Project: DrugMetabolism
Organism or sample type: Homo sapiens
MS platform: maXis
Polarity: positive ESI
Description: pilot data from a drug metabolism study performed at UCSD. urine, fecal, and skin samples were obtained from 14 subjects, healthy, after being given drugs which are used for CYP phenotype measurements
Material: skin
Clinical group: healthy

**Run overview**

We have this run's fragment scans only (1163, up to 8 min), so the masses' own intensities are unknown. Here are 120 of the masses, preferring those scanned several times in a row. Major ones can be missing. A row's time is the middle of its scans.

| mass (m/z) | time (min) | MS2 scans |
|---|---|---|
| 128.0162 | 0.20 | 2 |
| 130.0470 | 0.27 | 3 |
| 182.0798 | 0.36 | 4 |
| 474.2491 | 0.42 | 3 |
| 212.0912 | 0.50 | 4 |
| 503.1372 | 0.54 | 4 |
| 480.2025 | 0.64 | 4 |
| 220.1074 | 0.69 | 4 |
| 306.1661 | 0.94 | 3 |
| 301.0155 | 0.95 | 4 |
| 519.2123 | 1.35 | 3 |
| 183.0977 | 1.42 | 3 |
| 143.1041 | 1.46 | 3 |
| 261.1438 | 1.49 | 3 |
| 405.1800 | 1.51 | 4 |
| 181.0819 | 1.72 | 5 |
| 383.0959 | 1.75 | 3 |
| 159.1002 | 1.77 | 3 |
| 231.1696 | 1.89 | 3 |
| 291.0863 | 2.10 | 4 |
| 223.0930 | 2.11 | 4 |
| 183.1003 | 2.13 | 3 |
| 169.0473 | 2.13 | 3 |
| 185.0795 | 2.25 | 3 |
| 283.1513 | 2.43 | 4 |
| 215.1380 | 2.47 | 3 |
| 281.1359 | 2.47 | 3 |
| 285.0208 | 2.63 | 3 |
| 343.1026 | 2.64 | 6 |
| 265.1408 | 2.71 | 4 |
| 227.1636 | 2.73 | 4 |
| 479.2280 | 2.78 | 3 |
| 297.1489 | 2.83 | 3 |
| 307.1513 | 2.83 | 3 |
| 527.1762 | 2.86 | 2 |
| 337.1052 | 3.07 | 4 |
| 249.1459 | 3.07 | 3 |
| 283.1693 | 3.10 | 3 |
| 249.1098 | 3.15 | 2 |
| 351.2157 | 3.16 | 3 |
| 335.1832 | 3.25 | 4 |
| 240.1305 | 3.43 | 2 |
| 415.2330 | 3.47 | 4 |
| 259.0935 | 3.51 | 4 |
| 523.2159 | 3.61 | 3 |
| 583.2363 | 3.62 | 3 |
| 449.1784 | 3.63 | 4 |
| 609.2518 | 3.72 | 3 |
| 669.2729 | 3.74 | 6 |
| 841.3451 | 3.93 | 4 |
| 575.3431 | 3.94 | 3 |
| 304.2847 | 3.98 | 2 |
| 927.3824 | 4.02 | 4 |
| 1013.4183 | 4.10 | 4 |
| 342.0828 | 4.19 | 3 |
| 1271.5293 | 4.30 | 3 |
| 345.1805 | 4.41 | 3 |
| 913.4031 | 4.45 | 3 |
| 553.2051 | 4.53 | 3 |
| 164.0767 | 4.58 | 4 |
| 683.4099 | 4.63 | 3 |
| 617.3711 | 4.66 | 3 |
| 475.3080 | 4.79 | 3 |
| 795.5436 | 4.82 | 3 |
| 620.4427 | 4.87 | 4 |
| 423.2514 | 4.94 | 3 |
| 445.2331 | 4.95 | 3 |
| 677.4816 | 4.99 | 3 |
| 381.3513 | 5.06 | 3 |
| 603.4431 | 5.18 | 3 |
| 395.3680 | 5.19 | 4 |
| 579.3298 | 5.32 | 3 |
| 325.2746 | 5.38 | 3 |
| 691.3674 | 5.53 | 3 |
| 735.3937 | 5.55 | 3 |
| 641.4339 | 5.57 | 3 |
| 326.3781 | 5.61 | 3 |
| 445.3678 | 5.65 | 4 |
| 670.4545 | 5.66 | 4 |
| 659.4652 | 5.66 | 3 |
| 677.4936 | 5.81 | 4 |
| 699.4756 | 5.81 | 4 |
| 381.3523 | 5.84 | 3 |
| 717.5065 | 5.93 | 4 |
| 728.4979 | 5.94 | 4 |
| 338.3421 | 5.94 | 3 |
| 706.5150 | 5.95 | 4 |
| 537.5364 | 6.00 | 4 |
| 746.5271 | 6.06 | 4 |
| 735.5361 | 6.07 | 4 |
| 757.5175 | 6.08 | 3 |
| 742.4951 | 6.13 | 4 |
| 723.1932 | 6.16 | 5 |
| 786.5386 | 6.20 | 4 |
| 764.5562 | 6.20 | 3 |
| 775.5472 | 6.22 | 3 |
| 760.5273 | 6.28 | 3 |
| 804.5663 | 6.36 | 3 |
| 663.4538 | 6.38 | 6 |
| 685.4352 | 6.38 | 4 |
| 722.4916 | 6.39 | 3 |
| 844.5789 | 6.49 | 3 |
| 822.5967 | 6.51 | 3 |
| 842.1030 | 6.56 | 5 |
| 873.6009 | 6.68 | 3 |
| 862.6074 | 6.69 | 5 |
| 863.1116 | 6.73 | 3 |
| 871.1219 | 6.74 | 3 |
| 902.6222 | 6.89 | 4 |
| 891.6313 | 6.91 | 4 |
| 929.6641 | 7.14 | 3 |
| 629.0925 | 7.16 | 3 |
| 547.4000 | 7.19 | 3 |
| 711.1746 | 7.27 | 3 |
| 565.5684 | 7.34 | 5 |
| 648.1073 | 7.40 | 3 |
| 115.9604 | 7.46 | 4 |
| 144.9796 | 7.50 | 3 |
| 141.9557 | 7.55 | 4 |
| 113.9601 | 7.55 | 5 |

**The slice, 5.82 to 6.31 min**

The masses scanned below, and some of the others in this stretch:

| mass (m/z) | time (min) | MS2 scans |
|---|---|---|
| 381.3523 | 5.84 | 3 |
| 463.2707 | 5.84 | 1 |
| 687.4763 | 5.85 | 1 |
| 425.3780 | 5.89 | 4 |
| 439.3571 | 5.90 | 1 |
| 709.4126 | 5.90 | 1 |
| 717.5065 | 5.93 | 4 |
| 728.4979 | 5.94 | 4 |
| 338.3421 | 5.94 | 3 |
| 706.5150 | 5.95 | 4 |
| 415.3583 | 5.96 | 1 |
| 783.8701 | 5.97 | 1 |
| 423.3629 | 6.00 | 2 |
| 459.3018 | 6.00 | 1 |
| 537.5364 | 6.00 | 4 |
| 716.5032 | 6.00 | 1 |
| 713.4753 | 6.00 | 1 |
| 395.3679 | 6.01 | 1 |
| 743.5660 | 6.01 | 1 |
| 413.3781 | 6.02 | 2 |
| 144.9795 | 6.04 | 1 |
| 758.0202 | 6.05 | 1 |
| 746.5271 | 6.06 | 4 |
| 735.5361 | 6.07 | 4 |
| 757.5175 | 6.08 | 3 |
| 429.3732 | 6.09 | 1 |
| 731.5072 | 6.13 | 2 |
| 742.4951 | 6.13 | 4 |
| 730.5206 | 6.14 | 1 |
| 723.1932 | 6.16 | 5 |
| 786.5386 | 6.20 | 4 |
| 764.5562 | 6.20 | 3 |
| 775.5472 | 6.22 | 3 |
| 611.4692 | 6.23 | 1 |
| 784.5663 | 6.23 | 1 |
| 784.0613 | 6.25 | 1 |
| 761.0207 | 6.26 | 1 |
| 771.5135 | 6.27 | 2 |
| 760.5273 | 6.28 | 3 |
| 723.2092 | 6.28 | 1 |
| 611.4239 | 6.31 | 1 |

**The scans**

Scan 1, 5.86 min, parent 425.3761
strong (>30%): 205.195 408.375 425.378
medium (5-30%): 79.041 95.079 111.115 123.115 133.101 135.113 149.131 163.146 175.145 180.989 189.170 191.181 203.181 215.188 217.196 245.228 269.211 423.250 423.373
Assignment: Best ion formula, uncertain: C30H49O+.

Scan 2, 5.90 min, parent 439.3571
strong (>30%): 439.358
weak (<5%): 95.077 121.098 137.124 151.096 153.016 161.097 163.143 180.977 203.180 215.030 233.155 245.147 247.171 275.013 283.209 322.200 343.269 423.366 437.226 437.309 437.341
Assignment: Best ion formula, uncertain: C30H47O2+.

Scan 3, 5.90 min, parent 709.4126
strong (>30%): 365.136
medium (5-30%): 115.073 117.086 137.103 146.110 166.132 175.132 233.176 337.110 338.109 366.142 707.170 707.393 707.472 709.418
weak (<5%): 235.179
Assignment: Not annotated.

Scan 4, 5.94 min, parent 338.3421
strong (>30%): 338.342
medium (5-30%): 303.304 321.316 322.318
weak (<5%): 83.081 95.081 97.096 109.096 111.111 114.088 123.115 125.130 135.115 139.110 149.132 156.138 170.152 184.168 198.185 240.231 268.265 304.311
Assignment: Tentatively the lipid FA 22:1 amide (C22H43NO, [M+H]+). This scan alone may not settle the call. (p = 0.53).
Fragment ions:
123.115: C9H15+
135.115: C10H15+
139.110: C9H15O+
149.132: C11H17+
156.138: C9H18NO+
170.152: C10H20NO+
184.168: C11H22NO+
198.185: C12H24NO+
240.231: C15H30NO+ (C7H14 lost)
303.304: C22H39+ (H2O + NH3 lost)
321.316: C22H41O+ (NH3 lost)
338.342: C22H44NO+ precursor

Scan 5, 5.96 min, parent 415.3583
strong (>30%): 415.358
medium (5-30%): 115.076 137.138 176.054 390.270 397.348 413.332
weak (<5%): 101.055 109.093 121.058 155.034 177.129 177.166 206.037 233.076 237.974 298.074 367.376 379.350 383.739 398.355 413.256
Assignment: Best ion formula, uncertain: C28H47O2+. This scan alone may not settle the call.

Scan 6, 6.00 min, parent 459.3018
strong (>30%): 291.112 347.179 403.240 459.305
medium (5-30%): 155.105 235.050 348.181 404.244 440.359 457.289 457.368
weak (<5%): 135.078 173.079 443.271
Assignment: The ion is C28H44O3P+.

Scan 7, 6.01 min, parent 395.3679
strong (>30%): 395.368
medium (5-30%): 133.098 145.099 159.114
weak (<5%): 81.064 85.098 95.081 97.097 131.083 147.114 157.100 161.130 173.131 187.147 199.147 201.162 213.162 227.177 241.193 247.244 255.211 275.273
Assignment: Best ion formula, uncertain: C29H47+. This scan alone may not settle the call.

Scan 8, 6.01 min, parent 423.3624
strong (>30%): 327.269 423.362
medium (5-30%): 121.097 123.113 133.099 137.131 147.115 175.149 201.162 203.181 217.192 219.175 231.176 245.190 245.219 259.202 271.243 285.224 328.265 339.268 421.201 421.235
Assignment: Likely formula C30H46O ([M+H]+, ion C30H47O+). (p = 0.80).
Fragment ions:
137.131: C10H17+
147.115: C11H15+
175.149: C13H19+
201.162: C15H21+
219.175: C15H23O+
231.176: C16H23O+
245.190: C17H25O+
259.202: C18H27O+
271.243: C20H31+
327.269: C23H35O+ (C7H12 lost)
339.268: C24H35O+ (C6H12 lost)
423.362: C30H47O+ precursor

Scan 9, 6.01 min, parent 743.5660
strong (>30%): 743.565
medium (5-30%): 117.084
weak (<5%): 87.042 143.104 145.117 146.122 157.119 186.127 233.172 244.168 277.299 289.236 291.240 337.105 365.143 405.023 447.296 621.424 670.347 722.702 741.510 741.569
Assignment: Best ion formula, uncertain: C40H80NaO10+. Another ion of the same compound would help confirm this.

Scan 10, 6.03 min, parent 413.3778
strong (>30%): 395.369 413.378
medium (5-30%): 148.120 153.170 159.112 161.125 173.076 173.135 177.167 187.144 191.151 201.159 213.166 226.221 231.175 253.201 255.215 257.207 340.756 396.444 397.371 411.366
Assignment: Best ion formula, uncertain: C29H49O+.

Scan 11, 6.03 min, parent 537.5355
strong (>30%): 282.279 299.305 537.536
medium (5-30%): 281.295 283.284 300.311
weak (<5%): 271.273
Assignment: [M+H]+ of C34H68N2O2; a weak lead is N-[2-(hexadecanoylamino)ethyl]hexadecanamide, CCCCCCCCCCCCCCCC(=O)NCCNC(=O)CCCCCCCCCCCCCCC or something close to it. (p = 0.67).
Fragment ions:
271.273: C16H35N2O+
281.295: C18H37N2+
282.279: C18H36NO+
299.305: C18H39N2O+
537.536: C34H69N2O2+ precursor

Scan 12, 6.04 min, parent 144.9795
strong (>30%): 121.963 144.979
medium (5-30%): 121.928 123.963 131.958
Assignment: Reads as inorganic or metal-containing ion. This scan alone may not settle the call. (p = 0.70)

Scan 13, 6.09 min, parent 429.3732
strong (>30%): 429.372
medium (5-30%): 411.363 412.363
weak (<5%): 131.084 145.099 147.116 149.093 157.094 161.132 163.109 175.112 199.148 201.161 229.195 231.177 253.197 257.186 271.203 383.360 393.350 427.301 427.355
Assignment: The ion is C29H49O2+. (p = 0.93).
Fragment ions:
131.084: C10H11+
145.099: C11H13+
147.116: C11H15+
161.132: C12H17+
175.112: C12H15O+
199.148: C15H19+
201.161: C15H21+
229.195: C17H25+
257.186: C18H25O+
271.203: C19H27O+
393.350: C29H45+ (2 H2O lost)
411.363: C29H47O+ (H2O lost)
429.372: C29H49O2+ precursor

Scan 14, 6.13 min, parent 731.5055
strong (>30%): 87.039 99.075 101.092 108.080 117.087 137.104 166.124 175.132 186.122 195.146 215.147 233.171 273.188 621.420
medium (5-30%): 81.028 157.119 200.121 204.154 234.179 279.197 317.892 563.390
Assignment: Best ion formula, uncertain: C41H73NaO7P+. Another ion of the same compound would help confirm this. Much of the strong signal is not assigned to this ion.

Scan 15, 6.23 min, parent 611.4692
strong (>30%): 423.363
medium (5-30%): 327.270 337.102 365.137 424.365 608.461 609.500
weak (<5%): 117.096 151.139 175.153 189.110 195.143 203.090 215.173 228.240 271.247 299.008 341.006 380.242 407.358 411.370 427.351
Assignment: Likely formula C39H62O5 ([M+H]+, ion C39H63O5+). (p = 0.81). Class: Prenol lipids. This scan alone may not settle the call.
Fragment ions:
189.110: C9H17O4+
203.090: C9H15O5+
327.270: C23H35O+
423.363: C30H47O+
427.351: C29H47O2+

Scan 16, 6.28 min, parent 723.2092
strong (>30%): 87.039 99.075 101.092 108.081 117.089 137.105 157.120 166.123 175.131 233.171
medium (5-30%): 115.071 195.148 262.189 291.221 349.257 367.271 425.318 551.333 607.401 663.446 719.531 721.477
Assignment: By mass alone: 166.123 C10H16NO+, 108.081 C7H10N+.

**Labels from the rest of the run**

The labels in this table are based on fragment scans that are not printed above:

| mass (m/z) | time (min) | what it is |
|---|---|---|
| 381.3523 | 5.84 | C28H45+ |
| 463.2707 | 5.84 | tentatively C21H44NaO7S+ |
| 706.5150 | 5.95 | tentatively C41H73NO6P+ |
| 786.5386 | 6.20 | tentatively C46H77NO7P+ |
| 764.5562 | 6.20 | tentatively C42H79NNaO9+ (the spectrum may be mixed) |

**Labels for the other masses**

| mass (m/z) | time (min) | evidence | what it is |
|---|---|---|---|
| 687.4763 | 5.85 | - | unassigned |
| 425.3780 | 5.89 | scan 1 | tentatively C30H49O+ |
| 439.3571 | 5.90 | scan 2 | tentatively C30H47O2+ |
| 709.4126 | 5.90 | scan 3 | unassigned |
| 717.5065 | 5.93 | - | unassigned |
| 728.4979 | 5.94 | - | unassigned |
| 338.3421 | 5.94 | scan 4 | tentatively FA 22:1 amide, C22H43NO [M+H]+, usually a lab contaminant |
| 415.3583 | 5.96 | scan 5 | tentatively C28H47O2+ |
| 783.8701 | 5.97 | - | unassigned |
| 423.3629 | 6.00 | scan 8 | probably C30H46O [M+H]+ |
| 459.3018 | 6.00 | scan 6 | probably C28H44O3P+ |
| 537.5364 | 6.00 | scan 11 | tentatively N-[2-(hexadecanoylamino)ethyl]hexadecanamide or an isomer, C34H68N2O2 [M+H]+, usually a lab contaminant |
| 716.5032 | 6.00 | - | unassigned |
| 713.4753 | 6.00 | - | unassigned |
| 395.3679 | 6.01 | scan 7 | tentatively C29H47+ |
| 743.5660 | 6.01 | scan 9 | tentatively C40H80NaO10+ |
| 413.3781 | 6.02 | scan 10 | tentatively C29H49O+ |
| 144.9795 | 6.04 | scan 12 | probably an inorganic or metal-containing ion |
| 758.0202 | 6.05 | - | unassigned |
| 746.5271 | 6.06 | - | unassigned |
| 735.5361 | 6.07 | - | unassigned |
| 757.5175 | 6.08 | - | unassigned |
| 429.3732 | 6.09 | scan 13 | C29H49O2+ |
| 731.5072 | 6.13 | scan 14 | tentatively C41H73NaO7P+ (the spectrum may be mixed) |
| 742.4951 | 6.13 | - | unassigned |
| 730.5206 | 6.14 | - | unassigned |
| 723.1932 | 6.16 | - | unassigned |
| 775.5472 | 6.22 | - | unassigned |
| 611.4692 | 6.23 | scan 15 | probably C39H62O5 [M+H]+ |
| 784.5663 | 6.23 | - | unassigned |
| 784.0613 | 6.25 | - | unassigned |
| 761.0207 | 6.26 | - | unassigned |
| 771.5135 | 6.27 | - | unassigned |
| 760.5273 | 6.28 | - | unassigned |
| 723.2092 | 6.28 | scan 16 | unassigned |
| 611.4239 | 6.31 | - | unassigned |